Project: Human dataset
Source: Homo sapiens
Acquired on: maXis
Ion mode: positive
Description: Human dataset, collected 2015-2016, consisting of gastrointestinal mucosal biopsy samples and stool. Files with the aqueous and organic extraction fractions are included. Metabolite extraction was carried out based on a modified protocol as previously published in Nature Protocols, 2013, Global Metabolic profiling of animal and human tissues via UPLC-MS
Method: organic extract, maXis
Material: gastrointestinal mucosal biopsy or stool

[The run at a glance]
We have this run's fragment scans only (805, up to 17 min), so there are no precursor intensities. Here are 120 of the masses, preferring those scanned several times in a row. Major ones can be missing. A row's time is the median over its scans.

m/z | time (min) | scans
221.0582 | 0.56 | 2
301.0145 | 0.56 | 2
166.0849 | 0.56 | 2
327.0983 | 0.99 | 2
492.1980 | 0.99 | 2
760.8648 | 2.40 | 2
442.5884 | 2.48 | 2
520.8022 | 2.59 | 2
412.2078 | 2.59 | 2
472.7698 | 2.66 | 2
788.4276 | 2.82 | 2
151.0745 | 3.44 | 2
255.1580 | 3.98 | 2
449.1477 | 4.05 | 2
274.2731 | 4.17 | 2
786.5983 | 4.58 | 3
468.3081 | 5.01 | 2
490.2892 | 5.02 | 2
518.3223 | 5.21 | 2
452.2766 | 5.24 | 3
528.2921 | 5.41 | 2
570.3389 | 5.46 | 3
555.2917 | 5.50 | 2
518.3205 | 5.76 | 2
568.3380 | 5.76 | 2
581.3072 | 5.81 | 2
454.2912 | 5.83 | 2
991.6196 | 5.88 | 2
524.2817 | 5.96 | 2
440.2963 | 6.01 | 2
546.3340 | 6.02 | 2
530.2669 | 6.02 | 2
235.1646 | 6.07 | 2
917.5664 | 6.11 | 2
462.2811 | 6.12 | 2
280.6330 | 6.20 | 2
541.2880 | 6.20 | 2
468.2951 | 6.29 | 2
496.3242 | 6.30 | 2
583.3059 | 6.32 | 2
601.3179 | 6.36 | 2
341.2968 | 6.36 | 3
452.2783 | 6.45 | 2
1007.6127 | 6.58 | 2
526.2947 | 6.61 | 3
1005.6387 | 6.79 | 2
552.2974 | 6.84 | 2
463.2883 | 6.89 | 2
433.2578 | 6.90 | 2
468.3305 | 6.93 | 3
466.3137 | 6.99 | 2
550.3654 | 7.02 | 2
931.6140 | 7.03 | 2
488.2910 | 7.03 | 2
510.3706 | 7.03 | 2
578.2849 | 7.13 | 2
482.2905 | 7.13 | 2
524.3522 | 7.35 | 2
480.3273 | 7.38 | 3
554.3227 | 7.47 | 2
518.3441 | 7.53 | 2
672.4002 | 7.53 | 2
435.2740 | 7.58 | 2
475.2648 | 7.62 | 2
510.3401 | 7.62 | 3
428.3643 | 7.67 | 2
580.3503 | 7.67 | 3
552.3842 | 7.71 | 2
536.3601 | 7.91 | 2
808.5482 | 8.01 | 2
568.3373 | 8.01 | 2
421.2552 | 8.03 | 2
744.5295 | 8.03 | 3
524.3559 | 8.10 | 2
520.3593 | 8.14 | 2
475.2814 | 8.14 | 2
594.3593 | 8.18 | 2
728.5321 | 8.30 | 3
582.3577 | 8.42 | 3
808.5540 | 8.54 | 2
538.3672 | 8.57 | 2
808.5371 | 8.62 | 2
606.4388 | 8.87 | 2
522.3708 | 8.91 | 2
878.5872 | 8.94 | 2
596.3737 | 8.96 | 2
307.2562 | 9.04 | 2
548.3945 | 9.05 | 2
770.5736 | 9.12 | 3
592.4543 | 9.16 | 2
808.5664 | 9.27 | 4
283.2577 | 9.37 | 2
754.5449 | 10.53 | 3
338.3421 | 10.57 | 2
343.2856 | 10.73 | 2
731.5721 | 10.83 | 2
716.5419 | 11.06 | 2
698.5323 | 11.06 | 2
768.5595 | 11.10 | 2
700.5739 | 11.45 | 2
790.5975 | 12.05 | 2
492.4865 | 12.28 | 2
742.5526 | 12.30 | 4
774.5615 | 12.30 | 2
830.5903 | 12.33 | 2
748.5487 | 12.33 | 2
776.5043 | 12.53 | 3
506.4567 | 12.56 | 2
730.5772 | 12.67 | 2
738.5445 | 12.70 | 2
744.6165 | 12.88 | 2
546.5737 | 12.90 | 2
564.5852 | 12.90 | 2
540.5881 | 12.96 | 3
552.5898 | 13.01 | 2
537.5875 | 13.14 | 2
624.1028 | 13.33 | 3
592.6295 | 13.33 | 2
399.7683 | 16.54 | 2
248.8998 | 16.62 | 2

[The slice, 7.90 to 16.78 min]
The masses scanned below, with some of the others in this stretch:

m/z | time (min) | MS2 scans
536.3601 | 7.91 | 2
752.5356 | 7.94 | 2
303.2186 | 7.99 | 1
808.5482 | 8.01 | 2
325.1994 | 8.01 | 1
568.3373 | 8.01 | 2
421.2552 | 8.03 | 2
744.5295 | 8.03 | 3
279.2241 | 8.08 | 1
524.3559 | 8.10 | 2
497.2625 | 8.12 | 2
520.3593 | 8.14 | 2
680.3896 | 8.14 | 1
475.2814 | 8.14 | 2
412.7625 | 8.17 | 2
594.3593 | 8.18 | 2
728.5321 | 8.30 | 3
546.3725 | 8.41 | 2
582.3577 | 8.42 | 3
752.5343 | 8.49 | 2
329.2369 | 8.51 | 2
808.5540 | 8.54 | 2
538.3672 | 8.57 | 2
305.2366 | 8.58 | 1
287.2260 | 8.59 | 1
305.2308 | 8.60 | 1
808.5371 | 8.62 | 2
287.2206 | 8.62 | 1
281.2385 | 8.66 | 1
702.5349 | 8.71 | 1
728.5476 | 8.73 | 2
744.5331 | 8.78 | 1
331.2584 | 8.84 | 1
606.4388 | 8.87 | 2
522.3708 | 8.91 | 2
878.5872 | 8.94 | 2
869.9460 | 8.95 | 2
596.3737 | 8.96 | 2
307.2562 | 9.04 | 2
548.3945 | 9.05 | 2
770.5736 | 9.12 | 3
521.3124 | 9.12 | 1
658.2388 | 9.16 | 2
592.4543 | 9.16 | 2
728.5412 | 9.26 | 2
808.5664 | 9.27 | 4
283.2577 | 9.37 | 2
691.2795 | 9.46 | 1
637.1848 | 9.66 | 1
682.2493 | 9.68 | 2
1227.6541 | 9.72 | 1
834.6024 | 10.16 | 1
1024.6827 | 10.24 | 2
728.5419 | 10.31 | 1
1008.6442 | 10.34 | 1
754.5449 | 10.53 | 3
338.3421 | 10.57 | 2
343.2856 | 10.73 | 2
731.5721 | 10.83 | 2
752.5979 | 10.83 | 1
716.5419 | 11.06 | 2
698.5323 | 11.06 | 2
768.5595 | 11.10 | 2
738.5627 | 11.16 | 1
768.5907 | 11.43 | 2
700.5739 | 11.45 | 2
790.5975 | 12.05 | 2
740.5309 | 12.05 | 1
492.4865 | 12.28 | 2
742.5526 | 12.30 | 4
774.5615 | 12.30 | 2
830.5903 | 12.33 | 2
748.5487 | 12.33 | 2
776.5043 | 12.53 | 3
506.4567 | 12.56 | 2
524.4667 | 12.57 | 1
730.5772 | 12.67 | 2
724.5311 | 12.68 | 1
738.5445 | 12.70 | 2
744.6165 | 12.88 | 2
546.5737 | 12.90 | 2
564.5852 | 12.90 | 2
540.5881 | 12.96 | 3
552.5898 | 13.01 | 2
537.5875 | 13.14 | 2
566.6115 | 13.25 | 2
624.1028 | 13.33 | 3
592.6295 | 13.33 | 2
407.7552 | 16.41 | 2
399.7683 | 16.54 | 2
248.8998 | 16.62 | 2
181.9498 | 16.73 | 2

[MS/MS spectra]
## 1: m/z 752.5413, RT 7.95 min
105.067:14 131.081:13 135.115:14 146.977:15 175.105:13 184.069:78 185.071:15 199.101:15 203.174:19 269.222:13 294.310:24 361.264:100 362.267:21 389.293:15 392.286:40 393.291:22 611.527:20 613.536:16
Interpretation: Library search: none. Formula: undetermined.

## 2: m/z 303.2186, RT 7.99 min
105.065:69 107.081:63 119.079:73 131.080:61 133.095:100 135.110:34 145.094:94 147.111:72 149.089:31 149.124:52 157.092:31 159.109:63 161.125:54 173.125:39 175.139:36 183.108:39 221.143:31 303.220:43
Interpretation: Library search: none. Formula: undetermined.

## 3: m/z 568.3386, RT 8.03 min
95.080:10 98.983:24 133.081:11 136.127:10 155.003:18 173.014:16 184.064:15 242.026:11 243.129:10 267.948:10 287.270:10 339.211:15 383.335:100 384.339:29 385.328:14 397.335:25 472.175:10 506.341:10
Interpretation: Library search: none. Formula: undetermined.

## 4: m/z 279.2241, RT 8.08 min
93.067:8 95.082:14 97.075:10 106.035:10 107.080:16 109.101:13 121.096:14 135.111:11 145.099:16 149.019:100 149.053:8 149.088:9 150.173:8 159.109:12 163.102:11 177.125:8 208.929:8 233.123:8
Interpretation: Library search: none. Formula: undetermined. Fragments with one fitting formula: 135.111 C5H15N2O2+.

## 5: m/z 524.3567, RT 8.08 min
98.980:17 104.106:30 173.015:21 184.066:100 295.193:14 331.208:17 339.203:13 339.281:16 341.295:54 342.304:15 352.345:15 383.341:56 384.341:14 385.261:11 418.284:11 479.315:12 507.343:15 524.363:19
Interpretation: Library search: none. Formula: undetermined. Fragments with one fitting formula: 104.106 C5H14NO+. Possible markers: 104.106 (choline).

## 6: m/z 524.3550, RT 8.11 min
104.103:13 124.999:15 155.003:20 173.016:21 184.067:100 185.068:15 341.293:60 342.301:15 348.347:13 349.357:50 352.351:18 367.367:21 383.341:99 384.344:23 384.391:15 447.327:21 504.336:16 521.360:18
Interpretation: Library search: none. Formula: undetermined.

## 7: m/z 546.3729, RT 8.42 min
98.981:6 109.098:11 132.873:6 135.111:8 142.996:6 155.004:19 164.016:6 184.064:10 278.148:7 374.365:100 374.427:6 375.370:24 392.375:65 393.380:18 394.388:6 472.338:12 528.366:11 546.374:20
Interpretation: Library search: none. Formula: undetermined. Fragments with one fitting formula: 142.996 C5H3O5+, 135.111 C5H15N2O2+.

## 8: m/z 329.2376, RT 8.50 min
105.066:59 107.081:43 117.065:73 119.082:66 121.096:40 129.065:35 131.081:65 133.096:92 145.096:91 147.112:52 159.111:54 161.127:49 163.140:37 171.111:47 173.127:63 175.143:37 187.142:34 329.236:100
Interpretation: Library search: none. Formula: undetermined. Fragments with one fitting formula: 121.096 C4H13N2O2+, 117.065 C4H9N2O2+.

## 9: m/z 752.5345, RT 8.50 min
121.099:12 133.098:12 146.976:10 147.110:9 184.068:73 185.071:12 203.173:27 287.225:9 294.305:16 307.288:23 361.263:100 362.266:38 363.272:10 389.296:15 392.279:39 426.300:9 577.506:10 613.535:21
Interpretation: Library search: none. Formula: undetermined.

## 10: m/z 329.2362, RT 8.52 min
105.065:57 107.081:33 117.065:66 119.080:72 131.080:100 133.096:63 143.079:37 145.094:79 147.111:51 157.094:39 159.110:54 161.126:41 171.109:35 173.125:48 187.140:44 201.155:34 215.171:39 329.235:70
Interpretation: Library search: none. Formula: undetermined. Fragments with one fitting formula: 119.080 C4H11N2O2+, 117.065 C4H9N2O2+, 107.081 C3H11N2O2+, 105.065 C3H9N2O2+.

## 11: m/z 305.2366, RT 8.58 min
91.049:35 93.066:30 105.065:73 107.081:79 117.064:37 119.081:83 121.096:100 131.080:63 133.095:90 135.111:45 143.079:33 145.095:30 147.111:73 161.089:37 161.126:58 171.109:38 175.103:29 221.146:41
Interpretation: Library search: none. Formula: undetermined.

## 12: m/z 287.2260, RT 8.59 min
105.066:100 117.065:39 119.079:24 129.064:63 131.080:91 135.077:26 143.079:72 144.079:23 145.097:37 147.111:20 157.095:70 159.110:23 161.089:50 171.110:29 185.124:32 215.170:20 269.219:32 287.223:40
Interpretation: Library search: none. Formula: undetermined.

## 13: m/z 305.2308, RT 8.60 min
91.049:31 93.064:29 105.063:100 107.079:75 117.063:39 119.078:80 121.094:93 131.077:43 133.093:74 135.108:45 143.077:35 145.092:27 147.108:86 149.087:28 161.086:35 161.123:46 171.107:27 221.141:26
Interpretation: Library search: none. Formula: undetermined.

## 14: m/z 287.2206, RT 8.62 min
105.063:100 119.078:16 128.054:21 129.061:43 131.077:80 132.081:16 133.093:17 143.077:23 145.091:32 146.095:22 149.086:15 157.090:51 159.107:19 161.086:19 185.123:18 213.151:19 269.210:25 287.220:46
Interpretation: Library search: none. Formula: undetermined. Neutral losses: H2O to 269.210.

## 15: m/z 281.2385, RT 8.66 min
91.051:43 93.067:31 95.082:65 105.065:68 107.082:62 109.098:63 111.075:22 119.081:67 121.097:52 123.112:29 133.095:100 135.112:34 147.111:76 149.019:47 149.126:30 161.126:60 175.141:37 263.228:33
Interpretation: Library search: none. Formula: undetermined. Neutral losses: H2O to 263.228.

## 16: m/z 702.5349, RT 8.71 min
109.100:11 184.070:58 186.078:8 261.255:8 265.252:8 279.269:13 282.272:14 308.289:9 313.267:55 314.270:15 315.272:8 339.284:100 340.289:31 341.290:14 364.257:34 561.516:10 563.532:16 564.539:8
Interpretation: Ion formula C39H77NO7P+; adduct and structure open.

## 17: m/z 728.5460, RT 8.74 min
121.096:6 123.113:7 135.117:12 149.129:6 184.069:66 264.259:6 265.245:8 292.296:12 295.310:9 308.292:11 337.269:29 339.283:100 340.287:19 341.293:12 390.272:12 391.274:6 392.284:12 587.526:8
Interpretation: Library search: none. Formula: undetermined. Fragments with one fitting formula: 135.117 C10H15+.

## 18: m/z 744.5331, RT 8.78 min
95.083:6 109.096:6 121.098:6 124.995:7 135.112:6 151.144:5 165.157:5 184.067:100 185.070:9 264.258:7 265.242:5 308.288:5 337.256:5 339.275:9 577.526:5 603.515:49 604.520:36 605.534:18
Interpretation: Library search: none. Formula: undetermined. Neutral losses: C2H8NO4P to 603.515. Fragments with one fitting formula: 135.112 C5H15N2O2+.

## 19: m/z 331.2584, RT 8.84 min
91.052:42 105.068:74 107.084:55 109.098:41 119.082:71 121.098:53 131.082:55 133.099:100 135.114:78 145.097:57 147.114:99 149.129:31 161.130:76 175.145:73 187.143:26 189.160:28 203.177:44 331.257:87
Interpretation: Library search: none. Formula: undetermined.

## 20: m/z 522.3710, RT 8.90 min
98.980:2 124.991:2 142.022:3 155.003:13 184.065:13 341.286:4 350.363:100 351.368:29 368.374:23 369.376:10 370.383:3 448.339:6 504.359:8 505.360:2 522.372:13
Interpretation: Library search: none. Formula candidates: C29H52N3O3S+, score 0.21.

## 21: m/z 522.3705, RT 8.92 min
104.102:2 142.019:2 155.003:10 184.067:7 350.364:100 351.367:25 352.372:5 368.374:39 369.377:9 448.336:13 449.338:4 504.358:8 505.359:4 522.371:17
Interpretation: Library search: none. Formula candidates: C29H52N3O3S+, score 0.18.

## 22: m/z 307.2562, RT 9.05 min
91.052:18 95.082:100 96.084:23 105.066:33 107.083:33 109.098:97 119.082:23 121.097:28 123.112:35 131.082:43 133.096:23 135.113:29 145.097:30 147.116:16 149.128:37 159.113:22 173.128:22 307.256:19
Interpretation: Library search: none. Formula: undetermined. Fragments with one fitting formula: 133.096 C5H13N2O2+.

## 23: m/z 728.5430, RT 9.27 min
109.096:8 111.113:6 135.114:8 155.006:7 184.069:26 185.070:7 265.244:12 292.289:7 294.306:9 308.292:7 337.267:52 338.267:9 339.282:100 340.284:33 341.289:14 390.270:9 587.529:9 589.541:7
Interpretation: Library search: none. Formula: undetermined.

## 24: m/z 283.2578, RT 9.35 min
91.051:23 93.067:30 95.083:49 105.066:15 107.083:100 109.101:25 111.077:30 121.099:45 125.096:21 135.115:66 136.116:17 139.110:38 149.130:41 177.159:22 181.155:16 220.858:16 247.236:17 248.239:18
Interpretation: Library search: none. Formula: undetermined. Neutral losses: 2 H2O to 247.236.

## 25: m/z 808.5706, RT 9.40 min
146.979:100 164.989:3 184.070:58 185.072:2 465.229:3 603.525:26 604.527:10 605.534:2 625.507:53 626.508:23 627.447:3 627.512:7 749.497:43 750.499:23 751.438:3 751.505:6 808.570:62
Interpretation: Best ion formula, uncertain: C42H83NO11P+. A better scan would help confirm this. Estimated probability 0.53.
Peak formulas, by exact mass: m/z 749.497 C39H74O11P+ (C3H9N lost) | m/z 808.570 precursor
Chance of each structure for C42H82NO11P [M+H]+: CCCCCCCCCCCCCCCC(=O)OCC(COP(=O)([O-])OCC[N+](C)(C)C)OC(=O)CCCCCCCC1OOC(CCCCCCCC)O1 (20%) | something else (80%)

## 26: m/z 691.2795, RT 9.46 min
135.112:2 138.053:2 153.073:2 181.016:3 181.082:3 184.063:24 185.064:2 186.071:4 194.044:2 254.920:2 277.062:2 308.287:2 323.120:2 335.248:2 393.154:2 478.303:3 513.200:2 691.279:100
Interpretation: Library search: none. Formula: undetermined. Fragments with one fitting formula: 135.112 C5H15N2O2+.

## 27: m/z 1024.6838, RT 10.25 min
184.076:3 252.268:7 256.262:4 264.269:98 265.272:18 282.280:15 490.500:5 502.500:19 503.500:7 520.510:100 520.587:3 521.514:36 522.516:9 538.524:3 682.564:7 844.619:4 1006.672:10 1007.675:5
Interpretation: Ion formula C52H98NO18+; adduct and structure open. Some main peaks are unassigned, so the spectrum may be mixed.

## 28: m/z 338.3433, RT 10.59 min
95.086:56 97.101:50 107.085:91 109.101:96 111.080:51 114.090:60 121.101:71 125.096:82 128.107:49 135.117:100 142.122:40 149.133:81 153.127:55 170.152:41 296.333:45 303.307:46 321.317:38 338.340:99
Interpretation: Likely formula C22H43NO ([M+H]+, ion C22H44NO+). Estimated probability 0.96. Likely class: Fatty Acyls.
Peak formulas, by exact mass: m/z 95.086 C7H11+ | m/z 97.101 C7H13+ | m/z 107.085 C8H11+ | m/z 109.101 C8H13+ | m/z 111.080 C7H11O+ | m/z 114.090 C6H12NO+ | m/z 121.101 C9H13+ | m/z 125.096 C8H13O+ | m/z 128.107 C7H14NO+ | m/z 135.117 C10H15+ | m/z 142.122 C8H16NO+ | m/z 149.133 C11H17+ | m/z 153.127 C10H17O+ | m/z 170.152 C10H20NO+ | m/z 338.340 precursor

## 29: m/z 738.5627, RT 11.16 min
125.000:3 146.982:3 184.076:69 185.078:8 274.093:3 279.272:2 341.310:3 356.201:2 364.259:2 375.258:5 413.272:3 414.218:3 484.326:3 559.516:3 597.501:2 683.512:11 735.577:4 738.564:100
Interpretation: Best ion formula, uncertain: C39H81NO9P+. Estimated probability 0.55.
Peak formulas, by exact mass: m/z 125.000 C2H6O4P+ | m/z 184.076 C12H10NO+ | m/z 738.564 precursor

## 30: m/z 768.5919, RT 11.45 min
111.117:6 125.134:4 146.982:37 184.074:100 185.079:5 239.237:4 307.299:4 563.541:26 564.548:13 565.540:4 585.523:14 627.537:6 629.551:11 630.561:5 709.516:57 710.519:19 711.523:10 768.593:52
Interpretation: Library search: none. Formula: undetermined. Neutral losses: C3H9N to 709.516. Fragments with one fitting formula: 111.117 C8H15+.

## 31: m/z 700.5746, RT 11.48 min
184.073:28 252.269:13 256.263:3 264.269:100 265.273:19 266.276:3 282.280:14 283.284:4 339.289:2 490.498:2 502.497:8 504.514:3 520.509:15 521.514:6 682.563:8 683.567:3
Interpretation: HexCer 18:1;O2/16:0, C40H77NO8, [M+H]+; hexosylceramide by its class-specific fragments. Double-bond positions are not determined.
Peak formulas, by exact mass: m/z 252.269 C17H34N+ | m/z 264.269 C18H34N+ | m/z 282.280 C18H36NO+ | m/z 502.497 C34H64NO+ | m/z 520.509 C34H66NO2+ | m/z 682.563 C40H76NO7+ (H2O lost)

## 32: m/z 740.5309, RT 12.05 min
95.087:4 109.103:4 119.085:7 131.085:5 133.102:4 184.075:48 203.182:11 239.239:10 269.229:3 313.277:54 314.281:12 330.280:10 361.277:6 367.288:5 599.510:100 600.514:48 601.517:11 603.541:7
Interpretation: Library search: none. Formula: undetermined. Neutral losses: C2H8NO4P to 599.510. Fragments with one fitting formula: 119.085 C9H11+.

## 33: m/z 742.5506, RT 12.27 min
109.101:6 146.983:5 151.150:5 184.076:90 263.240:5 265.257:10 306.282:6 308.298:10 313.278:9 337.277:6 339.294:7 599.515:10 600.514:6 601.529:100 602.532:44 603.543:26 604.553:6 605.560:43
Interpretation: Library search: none. Formula: undetermined. Neutral losses: C2H8NO4P to 601.529. Fragments with one fitting formula: 109.101 C8H13+.

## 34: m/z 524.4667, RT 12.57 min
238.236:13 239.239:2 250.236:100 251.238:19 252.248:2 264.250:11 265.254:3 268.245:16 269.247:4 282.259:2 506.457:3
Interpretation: Best ion formula, uncertain: C32H62NO4+. Some main peaks are unassigned, so the spectrum may be mixed.

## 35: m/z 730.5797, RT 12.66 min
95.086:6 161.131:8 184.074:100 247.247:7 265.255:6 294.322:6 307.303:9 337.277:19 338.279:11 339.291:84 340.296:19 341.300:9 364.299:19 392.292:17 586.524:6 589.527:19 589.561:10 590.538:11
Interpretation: Ion formula C41H81NO7P+; adduct and structure open. A better scan would help confirm this. Estimated probability 0.98.
Peak formulas, by exact mass: m/z 95.086 C7H11+ | m/z 161.131 C12H17+ | m/z 338.279 C17H41NO3P+ | m/z 589.527 C35H74O4P+

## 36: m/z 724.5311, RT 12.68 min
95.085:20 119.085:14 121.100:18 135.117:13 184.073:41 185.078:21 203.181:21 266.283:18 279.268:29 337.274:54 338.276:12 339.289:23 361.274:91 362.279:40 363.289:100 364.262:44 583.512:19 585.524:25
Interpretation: Best ion formula, uncertain: C41H75NO7P+. A better scan would help confirm this. Estimated probability 0.83.
Peak formulas, by exact mass: m/z 95.085 C7H11+ | m/z 119.085 C9H11+ | m/z 121.100 C9H13+ | m/z 135.117 C10H15+ | m/z 184.073 C5H15NO4P+ | m/z 266.283 C18H36N+ | m/z 279.268 C19H35O+ | m/z 337.274 C21H37O3+ | m/z 339.289 C21H39O3+ | m/z 361.274 C23H37O3+ | m/z 363.289 C23H39O3+ | m/z 585.524 C39H69O3+

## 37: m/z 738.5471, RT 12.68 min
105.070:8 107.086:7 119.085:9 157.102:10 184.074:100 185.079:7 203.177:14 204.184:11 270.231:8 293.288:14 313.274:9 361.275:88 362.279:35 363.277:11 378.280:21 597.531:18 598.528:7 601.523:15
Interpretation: Ion formula C42H77NO7P+; adduct and structure open. Estimated probability 1.00.
Peak formulas, by exact mass: m/z 105.070 C8H9+ | m/z 107.086 C8H11+ | m/z 119.085 C9H11+ | m/z 157.102 C12H13+ | m/z 203.177 C15H23+ | m/z 313.274 C19H37O3+ | m/z 361.275 C23H37O3+ | m/z 378.280 C26H36NO+ | m/z 598.528 C36H73NO3P+

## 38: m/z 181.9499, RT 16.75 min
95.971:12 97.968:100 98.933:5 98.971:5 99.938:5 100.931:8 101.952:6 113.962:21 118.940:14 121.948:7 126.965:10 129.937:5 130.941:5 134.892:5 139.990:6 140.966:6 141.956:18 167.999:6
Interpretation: Likely inorganic or metal-containing ion. Estimated probability 0.80.

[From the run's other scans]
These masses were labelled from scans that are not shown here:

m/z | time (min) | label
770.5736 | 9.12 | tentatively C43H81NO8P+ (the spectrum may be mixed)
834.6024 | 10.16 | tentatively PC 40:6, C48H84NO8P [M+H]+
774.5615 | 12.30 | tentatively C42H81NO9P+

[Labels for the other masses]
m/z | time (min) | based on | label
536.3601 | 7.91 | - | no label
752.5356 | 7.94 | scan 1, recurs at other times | no label (perhaps background, or a peak's tail)
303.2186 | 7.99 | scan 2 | no label
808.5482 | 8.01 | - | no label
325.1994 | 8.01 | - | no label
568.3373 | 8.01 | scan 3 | no label
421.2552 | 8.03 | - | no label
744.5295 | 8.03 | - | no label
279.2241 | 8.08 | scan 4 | no label
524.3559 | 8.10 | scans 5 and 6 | no label
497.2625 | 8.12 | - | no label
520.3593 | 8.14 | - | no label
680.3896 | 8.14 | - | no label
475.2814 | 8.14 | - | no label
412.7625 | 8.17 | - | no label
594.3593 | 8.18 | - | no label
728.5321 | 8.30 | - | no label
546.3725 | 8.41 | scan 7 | no label
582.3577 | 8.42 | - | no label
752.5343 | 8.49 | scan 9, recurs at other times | no label (perhaps background, or a peak's tail)
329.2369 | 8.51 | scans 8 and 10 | no label
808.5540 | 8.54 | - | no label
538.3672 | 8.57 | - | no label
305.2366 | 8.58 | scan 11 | no label
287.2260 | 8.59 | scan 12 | no label
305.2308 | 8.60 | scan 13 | no label
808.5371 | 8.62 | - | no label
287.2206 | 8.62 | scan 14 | no label
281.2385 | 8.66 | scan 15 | no label
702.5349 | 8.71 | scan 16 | probably C39H77NO7P+
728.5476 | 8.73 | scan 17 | no label
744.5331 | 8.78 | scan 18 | no label
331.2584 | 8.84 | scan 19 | no label
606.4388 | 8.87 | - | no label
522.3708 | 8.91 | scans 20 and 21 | no label
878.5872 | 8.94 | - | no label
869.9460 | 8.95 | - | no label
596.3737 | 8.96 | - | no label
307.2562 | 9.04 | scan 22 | no label
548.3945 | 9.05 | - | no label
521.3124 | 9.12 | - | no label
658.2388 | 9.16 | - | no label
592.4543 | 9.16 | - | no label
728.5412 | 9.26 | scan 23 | no label
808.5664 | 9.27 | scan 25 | tentatively C42H83NO11P+
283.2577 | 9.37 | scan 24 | no label
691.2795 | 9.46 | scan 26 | no label
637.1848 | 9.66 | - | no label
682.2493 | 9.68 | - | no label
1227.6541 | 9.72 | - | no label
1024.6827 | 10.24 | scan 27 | probably C52H98NO18+ (the spectrum may be mixed)
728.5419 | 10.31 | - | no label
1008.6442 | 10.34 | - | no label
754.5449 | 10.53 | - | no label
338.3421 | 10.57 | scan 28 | probably C22H43NO [M+H]+
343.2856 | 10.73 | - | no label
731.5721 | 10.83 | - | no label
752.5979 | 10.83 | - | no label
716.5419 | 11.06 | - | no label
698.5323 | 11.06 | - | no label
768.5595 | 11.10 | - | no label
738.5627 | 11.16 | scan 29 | tentatively C39H81NO9P+
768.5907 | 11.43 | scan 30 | no label
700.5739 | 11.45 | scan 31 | HexCer 18:1;O2/16:0, C40H77NO8 [M+H]+
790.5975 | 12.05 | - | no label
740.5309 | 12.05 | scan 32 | no label
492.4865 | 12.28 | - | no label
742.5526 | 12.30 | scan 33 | no label
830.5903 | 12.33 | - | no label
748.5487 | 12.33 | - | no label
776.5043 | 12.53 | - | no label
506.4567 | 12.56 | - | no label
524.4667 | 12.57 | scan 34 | tentatively C32H62NO4+ (the spectrum may be mixed)
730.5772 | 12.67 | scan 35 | probably C41H81NO7P+
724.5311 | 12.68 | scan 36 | tentatively C41H75NO7P+
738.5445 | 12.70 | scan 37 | C42H77NO7P+
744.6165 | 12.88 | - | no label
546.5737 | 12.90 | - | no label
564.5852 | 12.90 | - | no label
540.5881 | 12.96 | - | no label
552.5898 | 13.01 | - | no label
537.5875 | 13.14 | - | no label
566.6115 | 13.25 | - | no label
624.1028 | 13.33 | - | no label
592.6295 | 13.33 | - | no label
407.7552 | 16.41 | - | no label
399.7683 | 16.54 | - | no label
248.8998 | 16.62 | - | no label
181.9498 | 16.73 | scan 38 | probably an inorganic or metal-containing ion